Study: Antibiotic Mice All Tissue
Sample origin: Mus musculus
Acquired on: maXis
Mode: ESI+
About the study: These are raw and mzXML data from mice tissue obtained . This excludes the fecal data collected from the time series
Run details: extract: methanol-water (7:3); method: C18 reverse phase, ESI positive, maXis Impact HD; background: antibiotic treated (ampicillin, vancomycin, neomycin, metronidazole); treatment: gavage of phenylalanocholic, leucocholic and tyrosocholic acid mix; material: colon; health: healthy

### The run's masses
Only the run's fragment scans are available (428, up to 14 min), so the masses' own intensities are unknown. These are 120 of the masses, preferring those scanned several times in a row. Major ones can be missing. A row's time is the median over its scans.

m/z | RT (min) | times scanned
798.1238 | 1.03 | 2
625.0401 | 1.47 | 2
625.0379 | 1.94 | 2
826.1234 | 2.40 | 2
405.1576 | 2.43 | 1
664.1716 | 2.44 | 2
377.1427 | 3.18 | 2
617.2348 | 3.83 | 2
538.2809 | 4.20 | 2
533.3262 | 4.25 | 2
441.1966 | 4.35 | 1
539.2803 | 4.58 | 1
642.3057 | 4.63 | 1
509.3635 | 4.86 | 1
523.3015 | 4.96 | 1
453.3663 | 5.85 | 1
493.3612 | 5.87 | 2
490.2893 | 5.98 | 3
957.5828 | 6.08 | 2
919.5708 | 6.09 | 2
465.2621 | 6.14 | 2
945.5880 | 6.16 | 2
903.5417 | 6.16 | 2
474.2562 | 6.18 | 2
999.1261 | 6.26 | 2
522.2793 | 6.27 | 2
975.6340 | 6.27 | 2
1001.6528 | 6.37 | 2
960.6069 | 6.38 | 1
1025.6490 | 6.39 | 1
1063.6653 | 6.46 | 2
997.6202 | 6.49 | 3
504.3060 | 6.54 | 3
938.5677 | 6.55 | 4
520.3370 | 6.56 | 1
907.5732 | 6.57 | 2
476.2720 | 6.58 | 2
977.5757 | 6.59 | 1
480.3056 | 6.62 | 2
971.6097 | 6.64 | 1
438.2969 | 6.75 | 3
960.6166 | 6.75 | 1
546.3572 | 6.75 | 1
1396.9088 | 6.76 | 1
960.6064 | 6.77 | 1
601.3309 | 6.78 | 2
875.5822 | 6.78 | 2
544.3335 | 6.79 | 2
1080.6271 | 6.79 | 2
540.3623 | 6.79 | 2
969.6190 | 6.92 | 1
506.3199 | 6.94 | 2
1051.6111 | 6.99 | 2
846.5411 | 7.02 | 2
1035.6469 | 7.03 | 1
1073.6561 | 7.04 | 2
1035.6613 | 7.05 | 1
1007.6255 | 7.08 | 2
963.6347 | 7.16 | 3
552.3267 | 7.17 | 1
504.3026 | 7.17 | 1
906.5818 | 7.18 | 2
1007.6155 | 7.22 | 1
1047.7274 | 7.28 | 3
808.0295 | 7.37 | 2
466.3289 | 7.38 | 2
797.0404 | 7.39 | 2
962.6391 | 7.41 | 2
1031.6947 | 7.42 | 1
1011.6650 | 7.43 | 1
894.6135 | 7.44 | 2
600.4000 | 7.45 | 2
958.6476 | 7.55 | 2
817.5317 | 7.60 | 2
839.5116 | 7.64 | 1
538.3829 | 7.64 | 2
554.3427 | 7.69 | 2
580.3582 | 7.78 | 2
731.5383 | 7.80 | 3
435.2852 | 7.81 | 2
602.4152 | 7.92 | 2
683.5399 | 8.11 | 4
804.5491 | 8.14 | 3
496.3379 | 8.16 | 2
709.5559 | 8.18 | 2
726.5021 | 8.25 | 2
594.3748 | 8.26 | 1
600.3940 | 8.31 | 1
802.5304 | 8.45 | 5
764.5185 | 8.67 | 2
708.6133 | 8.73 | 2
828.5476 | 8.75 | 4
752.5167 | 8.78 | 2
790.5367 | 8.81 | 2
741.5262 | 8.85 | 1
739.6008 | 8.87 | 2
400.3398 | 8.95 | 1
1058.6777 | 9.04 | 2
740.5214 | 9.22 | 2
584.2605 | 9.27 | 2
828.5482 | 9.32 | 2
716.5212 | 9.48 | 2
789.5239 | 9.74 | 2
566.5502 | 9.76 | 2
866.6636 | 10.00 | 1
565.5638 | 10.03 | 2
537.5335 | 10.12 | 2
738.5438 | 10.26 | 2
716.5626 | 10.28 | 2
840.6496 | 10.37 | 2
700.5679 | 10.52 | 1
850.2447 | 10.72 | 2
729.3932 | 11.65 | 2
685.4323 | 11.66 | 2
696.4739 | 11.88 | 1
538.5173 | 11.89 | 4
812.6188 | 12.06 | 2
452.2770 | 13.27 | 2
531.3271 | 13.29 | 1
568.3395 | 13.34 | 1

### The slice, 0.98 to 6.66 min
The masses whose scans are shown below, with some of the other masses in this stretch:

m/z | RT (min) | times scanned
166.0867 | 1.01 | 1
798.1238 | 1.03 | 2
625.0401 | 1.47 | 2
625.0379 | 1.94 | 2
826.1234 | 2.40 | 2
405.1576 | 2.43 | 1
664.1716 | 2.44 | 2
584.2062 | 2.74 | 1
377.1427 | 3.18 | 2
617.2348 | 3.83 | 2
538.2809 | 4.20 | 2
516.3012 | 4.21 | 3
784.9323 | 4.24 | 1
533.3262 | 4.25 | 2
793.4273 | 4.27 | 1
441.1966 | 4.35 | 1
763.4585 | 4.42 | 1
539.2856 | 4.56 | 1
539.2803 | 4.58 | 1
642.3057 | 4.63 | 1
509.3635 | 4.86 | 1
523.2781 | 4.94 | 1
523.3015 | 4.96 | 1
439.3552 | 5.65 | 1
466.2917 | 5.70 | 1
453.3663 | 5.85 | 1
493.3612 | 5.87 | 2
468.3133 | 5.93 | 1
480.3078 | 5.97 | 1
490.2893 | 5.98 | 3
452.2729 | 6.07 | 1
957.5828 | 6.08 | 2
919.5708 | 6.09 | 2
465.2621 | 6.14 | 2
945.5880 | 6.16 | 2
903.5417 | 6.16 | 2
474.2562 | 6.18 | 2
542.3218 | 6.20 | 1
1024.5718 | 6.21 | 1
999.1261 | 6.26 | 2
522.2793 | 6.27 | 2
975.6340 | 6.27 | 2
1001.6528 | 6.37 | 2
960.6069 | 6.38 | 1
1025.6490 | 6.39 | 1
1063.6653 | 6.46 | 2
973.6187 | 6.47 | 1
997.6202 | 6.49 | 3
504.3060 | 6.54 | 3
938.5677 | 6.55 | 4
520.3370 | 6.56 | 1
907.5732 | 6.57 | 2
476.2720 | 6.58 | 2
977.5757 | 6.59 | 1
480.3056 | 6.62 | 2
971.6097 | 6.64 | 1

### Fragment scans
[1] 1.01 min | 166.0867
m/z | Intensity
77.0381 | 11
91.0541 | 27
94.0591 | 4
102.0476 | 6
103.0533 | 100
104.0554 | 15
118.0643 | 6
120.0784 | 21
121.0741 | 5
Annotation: Composition C9H12NO2+; not identified further. Confidence 1.00.
Peak formulas, by exact mass:
  77.0381 C6H5+ (loss of C3H7NO2)
  91.0541 C7H7+ (loss of C2H5NO2)
  103.0533 C8H7+ (loss of CH5NO2)
  118.0643 C8H8N+ (loss of CH4O2)

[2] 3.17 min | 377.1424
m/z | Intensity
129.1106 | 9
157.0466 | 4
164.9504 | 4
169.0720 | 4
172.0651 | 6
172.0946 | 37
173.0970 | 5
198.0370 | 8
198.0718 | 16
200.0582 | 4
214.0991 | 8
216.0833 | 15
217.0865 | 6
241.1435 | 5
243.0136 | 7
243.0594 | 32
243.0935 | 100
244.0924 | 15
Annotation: Composition C17H21N4O6+; not identified further. This scan alone may not settle the call. Confidence 0.94.
Peak formulas, by exact mass:
  169.0720 C6H9N4O2+
  198.0718 C4H12N3O6+
  216.0833 C7H12N4O4+•
  243.0594 C9H11N2O6+
  244.0924 C9H14N3O5+

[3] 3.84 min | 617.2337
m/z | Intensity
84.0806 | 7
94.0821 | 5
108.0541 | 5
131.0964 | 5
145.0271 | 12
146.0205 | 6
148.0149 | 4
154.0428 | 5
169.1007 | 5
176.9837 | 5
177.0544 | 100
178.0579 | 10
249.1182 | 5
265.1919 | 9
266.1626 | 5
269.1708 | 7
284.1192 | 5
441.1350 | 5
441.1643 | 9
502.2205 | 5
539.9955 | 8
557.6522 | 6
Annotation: Tentative composition C30H37N2O12+. This scan alone may not settle the call. Confidence 0.89.
Peak formulas, by exact mass:
  84.0806 C5H10N+
  145.0271 C9H5O2+
  169.1007 C13H13+
  177.0544 C10H9O3+
  265.1919 C15H25N2O2+
  269.1708 C10H25N2O6+
  441.1643 C23H25N2O7+

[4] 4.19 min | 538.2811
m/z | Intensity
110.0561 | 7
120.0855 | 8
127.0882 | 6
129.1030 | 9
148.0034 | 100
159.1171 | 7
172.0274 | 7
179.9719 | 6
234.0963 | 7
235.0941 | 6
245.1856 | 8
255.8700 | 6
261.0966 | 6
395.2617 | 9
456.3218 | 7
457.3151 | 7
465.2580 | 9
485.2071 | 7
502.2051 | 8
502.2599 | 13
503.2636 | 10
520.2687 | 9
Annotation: Likely formula C26H45NO7S ([M+Na]+, ion C26H45NNaO7S+). Confidence 0.96. Class: Steroids and steroid derivatives.
Peak formulas, by exact mass:
  159.1171 C12H15+
  172.0274 C3H10NO5S+
  179.9719 C5H3NNaO3S+
  234.0963 C9H16NO6+
  245.1856 C15H26NaO+
  261.0966 C11H17O7+
  395.2617 C23H39O3S+
  457.3151 C25H45O7+ (loss of CNNaS)
  520.2687 C26H43NNaO6S+ (loss of H2O)
Structure candidates for C26H45NO7S [M+Na]+, most likely first:
  taurohyocholic acid, CC(CCC(=O)NCCS(=O)(=O)O)C1CCC2C3C(O)C(O)C4CC(O)CCC4(C)C3CCC12C, p=0.12
  CC(CCC(=O)NCCS(=O)(=O)O)C1CCC2C3(O)CCC4CC(O)CCC4(C)C3CC(O)C12C, p=0.07
  Taurocholic acid, CC(CCC(=O)NCCS(=O)(=O)O)C1CCC2C3C(O)CC4CC(O)CCC4(C)C3CC(O)C12C, p=0.07
  CC(CCC(=O)NCCS(=O)(=O)O)C1CCC2C3C(O)CC4CC(O)CCC4(C)C3(O)CCC12C, p=0.04
  other, p=0.70

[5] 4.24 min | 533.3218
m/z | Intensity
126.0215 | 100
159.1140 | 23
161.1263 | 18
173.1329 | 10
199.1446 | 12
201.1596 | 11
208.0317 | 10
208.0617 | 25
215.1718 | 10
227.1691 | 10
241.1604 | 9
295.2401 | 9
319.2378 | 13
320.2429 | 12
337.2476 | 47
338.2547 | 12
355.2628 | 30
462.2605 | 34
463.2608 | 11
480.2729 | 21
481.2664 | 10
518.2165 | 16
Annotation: Comes out with scan 4, and the two masses fit one molecule, C26H45NO7S, as [M+Na]+ there and [M+NH4]+ here. The ion is then C26H49N2O7S+.
Peak formulas, by exact mass:
  126.0215 C2H8NO3S+
  173.1329 C13H17+
  199.1446 C10H19N2O2+
  201.1596 C10H21N2O2+
  208.0617 C7H14NO4S+
  241.1604 C14H25OS+
  319.2378 C19H31N2O2+
  320.2429 C16H34NO5+
  337.2476 C19H33N2O3+
  338.2547 C16H36NO6+
  355.2628 C24H35O2+
  463.2608 C25H39N2O4S+
Structure candidates for C26H45NO7S [M+NH4]+, most likely first:
  taurohyocholic acid, CC(CCC(=O)NCCS(=O)(=O)O)C1CCC2C3C(O)C(O)C4CC(O)CCC4(C)C3CCC12C, p=0.27
  CC(CCC(=O)NCCS(=O)(=O)O)C1CCC2C3(O)CCC4CC(O)CCC4(C)C3CC(O)C12C, p=0.05
  CC(CCC(=O)NCCS(=O)(=O)O)C1CCC2(O)C3C(O)CC4CC(O)CCC4(C)C3CCC12C, p=0.04
  other, p=0.64

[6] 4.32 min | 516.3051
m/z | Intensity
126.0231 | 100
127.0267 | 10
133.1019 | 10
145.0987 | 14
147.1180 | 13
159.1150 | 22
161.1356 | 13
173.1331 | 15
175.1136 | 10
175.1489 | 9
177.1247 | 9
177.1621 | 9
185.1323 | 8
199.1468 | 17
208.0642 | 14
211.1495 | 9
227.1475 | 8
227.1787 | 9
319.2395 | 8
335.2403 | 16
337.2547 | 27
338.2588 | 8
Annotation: Appears at about the same time as scan 4, and the two masses fit one molecule, C26H45NO7S, as [M+Na]+ there and [M+H]+ here. From this scan alone: By mass alone: 173.1331 C13H17+, 133.1019 C10H13+.

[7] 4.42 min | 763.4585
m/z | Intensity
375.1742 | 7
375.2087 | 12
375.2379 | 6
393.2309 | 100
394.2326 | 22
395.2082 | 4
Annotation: Tentative composition C40H68NaO12+.

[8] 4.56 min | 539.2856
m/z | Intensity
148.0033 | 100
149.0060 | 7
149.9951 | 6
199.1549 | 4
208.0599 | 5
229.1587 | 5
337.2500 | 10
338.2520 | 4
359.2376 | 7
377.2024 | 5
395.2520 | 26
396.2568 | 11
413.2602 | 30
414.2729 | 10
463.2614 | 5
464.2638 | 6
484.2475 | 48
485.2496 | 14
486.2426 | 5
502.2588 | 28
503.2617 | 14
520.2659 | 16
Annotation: [M+Na]+ of C26H45NO7S; probably Taurocholic acid, CC(CCC(=O)NCCS(=O)(=O)O)C1CCC2C3C(O)CC4CC(O)CCC4(C)C3CC(O)C12C or a near isomer. What was isolated is the M+1 isotope of that ion. Confidence 0.75.

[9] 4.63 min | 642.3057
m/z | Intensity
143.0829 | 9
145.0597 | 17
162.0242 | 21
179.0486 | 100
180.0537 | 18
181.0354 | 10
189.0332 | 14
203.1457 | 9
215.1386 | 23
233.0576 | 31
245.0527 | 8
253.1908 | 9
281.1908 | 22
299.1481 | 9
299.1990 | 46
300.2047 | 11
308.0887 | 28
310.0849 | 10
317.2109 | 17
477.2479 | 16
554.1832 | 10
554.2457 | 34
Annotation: Likely formula C30H47N3O10S ([M+H]+, ion C30H48N3O10S+). Confidence 0.92.
Peak formulas, by exact mass:
  145.0597 C5H9N2O3+
  162.0242 C8H6N2S+•
  181.0354 C8H7NO4+•
  203.1457 C11H23OS+
  215.1386 C10H19N2O3+
  253.1908 C14H25N2O2+
  299.1990 C20H27O2+
  317.2109 C20H29O3+
  554.2457 C30H38N2O6S+•
Structure candidates for C30H47N3O10S [M+H]+, most likely first:
  prostaglandin J2-S-(S)-glutathione, CCCCCC(O)C=CC1C(=O)CC(SCC(NC(=O)CCC(N)C(=O)O)C(=O)NCC(=O)O)C1CC=CCCCC(=O)O, p=0.28
  prostaglandin A2-S-(R)-glutathione, CCCCCC(O)C=CC1C(SCC(NC(=O)CCC(N)C(=O)O)C(=O)NCC(=O)O)CC(=O)C1CC=CCCCC(=O)O, p=0.18
  other, p=0.54

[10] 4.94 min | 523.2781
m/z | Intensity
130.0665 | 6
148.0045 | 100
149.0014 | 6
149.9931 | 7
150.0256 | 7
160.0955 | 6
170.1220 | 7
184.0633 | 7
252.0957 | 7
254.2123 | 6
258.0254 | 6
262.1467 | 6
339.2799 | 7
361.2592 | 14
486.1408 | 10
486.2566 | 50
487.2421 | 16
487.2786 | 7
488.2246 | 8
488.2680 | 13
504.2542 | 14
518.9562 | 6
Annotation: Tentative composition C25H44N2NaO6S+. Confidence 0.54.
Peak formulas, by exact mass:
  148.0045 C2H7NNaO3S+
  149.0014 C3H5N2O3S+
  160.0955 C7H14NO3+
  254.2123 C15H28NO2+
  262.1467 C12H24NO3S+

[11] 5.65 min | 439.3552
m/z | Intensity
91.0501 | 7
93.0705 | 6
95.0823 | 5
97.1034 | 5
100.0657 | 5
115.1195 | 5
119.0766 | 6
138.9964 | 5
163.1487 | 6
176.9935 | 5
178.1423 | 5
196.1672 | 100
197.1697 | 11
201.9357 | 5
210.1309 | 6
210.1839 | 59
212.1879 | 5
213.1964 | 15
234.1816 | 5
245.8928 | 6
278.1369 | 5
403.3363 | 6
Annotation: By mass alone: 163.1487 C12H19+, 93.0705 C7H9+.

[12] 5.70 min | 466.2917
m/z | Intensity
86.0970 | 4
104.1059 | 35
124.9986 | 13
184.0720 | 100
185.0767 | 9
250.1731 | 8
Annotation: Fragments are those of a lysophosphatidylcholine. Mass fits LPC 14:1, C22H44NO7P, as [M+H]+.
Peak formulas, by exact mass:
  86.0970 C5H12N+
  104.1059 C5H14NO+
  124.9986 C2H6O4P+

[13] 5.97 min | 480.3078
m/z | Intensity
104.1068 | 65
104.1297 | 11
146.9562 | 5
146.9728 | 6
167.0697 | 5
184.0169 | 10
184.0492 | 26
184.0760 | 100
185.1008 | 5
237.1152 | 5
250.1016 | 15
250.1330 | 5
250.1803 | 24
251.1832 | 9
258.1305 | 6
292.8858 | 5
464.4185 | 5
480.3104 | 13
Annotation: A weak lead: LPC 15:1, C23H46NO7P, [M+H]+. Confidence 0.52.
Peak formulas, by exact mass:
  104.1068 C5H14NO+
  167.0697 C9H11O3+
  250.1803 C15H24NO2+
  480.3104 C23H47NO7P+ (precursor)

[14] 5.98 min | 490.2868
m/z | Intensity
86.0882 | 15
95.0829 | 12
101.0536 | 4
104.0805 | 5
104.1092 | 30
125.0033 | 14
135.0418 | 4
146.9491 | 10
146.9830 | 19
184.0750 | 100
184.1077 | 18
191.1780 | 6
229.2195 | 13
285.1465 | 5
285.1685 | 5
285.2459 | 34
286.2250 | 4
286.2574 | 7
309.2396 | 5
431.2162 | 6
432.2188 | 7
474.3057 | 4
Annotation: Tentative composition C22H46NNaO7P+. Confidence 0.61.
Peak formulas, by exact mass:
  146.9830 C4H4O4P+
  285.1465 C11H26O6P+
  285.2459 C20H31N+•
  431.2162 C19H37NaO7P+ (loss of C3H9N)

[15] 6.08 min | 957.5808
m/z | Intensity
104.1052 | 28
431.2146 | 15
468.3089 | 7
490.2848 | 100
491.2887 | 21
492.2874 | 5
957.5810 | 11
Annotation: Composition C44H92N2NaO14P2+; not identified further.

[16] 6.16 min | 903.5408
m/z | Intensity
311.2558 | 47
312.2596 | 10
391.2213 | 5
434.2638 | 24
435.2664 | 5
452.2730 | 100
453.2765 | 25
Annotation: Tentative composition C42H85N2O14P2+. Confidence 0.82.
Peak formulas, by exact mass:
  311.2558 C19H35O3+
  434.2638 C21H41NO6P+

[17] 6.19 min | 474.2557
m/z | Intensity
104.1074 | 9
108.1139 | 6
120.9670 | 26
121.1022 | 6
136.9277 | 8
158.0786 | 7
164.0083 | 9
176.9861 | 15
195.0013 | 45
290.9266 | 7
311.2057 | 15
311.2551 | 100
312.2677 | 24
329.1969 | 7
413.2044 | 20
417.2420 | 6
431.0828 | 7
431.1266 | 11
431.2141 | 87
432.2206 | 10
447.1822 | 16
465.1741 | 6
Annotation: Likely the lipid LPE 16:1 (C21H42NO7P, [M+Na]+). Confidence 0.76.
Peak formulas, by exact mass:
  104.1074 C5H14NO+
  120.9670 C2H2O4P+
  158.0786 C5H13NNaO3+
  164.0083 C2H8NNaO4P+
  195.0013 C3H9NaO6P+
  413.2044 C19H35NaO6P+ (loss of C2H7NO)
  417.2420 C21H38O6P+
  431.2141 C19H37NaO7P+ (loss of C2H5N)

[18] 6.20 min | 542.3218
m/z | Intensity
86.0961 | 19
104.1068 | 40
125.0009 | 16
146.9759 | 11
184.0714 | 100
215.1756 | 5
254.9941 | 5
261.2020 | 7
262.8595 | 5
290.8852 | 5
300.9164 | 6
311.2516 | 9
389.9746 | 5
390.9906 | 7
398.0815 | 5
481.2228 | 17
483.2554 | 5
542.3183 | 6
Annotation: LPC 20:5, C28H48NO7P, [M+H]+; lysophosphatidylcholine by its class-specific fragments.
Peak formulas, by exact mass:
  86.0961 C5H12N+
  104.1068 C5H14NO+
  542.3183 C28H49NO7P+ (precursor)

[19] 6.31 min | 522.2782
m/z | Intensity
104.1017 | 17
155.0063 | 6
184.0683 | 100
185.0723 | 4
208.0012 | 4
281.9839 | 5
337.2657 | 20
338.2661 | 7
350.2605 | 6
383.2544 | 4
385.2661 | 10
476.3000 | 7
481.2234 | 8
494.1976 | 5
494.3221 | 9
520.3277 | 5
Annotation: Composition C24H45NO9P+; not identified further. This scan alone may not settle the call. Some main peaks are unassigned, so the spectrum may be mixed.

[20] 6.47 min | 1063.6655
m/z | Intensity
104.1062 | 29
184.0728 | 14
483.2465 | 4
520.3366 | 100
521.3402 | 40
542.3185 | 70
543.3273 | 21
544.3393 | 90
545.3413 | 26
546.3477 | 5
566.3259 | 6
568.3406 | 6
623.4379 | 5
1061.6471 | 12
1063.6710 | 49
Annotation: Tentative composition C52H100N2NaO14P2+. What was isolated is the M+2 isotope of that ion.

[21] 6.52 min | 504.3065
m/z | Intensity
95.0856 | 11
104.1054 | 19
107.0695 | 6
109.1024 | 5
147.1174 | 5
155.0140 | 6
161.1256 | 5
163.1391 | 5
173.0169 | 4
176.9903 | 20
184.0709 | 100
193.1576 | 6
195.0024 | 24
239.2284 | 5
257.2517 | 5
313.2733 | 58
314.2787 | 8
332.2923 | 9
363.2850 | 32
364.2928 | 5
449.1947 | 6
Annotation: Tentative composition C25H47NO7P+. This scan alone may not settle the call.

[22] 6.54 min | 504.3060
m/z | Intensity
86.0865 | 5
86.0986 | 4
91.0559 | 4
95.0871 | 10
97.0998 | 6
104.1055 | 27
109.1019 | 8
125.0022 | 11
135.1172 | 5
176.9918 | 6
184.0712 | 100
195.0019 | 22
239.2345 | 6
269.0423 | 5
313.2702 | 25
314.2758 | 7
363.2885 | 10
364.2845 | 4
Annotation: Tentative composition C25H47NO7P+. This scan alone may not settle the call. Confidence 0.78.
Peak formulas, by exact mass:
  97.0998 C7H13+
  109.1019 C8H13+
  135.1172 C10H15+
  363.2885 C23H39O3+
  364.2845 C22H38NO3+

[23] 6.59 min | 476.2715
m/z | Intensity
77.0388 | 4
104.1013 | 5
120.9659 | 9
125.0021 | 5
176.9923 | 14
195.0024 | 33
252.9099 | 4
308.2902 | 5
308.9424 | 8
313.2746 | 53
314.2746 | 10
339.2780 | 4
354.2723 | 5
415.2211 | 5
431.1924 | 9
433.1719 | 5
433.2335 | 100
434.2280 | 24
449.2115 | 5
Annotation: [M+Na]+ of C21H44NO7P. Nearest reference: LPE 16:0; the fit is partial. The spectrum gives chain length, not branching or attachment site.
Peak formulas, by exact mass:
  176.9923 C3H7NaO5P+
  195.0024 C3H9NaO6P+
  313.2746 C19H37O3+
  415.2211 C19H37NaO6P+ (loss of C2H7NO)
  433.2335 C19H39NaO7P+ (loss of C2H5N)

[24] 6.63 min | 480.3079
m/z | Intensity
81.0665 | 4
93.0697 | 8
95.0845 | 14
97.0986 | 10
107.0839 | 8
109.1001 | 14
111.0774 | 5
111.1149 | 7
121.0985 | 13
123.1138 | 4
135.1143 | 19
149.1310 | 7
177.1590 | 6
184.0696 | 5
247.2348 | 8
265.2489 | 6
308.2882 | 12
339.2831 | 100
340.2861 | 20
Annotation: Composition C23H47NO7P+; not identified further. This scan alone may not settle the call. Confidence 0.98.
Peak formulas, by exact mass:
  93.0697 C7H9+
  95.0845 C7H11+
  109.1001 C8H13+
  149.1310 C11H17+

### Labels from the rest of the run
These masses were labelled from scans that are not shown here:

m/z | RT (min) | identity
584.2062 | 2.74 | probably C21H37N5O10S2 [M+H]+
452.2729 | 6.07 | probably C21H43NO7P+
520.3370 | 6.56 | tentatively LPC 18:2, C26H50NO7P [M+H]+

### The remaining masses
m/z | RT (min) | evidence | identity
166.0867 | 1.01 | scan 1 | C9H12NO2+
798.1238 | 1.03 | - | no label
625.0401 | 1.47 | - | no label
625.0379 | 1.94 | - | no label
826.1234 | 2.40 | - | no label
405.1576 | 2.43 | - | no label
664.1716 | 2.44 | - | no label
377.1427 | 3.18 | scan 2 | probably C17H21N4O6+
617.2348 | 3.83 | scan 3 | tentatively C30H37N2O12+
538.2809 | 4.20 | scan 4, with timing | probably [M+Na]+ of the molecule that gives 533.3262 (C26H45NO7S)
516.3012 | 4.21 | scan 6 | no label
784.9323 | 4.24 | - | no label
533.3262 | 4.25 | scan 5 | probably C26H45NO7S [M+NH4]+
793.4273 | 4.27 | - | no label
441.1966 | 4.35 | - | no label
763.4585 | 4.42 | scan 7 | tentatively C40H68NaO12+
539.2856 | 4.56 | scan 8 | perhaps an isotope peak of C26H45NNaO7S+
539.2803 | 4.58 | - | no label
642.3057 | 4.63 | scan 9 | probably C30H47N3O10S [M+H]+
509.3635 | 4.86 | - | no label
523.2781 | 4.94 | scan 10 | tentatively C25H44N2NaO6S+
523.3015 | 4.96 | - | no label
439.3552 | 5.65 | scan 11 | no label
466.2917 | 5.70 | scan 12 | LPC 14:1, C22H44NO7P [M+H]+
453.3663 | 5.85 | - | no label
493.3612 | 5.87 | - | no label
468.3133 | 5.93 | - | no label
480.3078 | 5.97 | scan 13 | tentatively LPC 15:1, C23H46NO7P [M+H]+
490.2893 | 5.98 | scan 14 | tentatively C22H46NNaO7P+
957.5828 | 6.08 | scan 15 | probably C44H92N2NaO14P2+
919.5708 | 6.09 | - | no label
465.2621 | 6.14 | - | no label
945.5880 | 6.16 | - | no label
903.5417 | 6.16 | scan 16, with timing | probably [2M+H]+ of the molecule that gives 474.2562 (likely LPE 16:1)
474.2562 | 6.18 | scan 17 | likely LPE 16:1, C21H42NO7P [M+Na]+
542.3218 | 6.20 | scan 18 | LPC 20:5, C28H48NO7P [M+H]+
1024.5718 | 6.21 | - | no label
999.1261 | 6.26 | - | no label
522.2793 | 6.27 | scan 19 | probably C24H45NO9P+ (the spectrum may be mixed)
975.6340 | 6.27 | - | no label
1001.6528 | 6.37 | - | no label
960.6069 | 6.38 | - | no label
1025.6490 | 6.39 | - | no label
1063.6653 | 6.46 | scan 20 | perhaps an isotope peak of C52H100N2NaO14P2+
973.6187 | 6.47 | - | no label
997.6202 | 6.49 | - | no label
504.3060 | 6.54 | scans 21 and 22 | tentatively C25H47NO7P+
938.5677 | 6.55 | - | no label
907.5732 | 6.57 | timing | probably [2M+H]+ of the molecule that gives 476.2720 (tentatively LPE 16:0 or an isomer)
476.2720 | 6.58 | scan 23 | tentatively LPE 16:0 or an isomer, C21H44NO7P [M+Na]+
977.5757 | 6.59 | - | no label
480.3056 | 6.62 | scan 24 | probably C23H47NO7P+
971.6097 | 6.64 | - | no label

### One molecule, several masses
- At 4.25 min, 2 masses probably come from one molecule, C26H45NO7S: 533.3262 [M+NH4]+ and 538.2809 [M+Na]+.
- At 6.18 min, 2 masses probably come from one molecule, likely LPE 16:1 (C21H42NO7P): 474.2562 [M+Na]+ and 903.5417 [2M+H]+.
- At 6.58 min, 2 masses probably come from one molecule, tentatively LPE 16:0 or an isomer (C21H44NO7P): 476.2720 [M+Na]+ and 907.5732 [2M+H]+.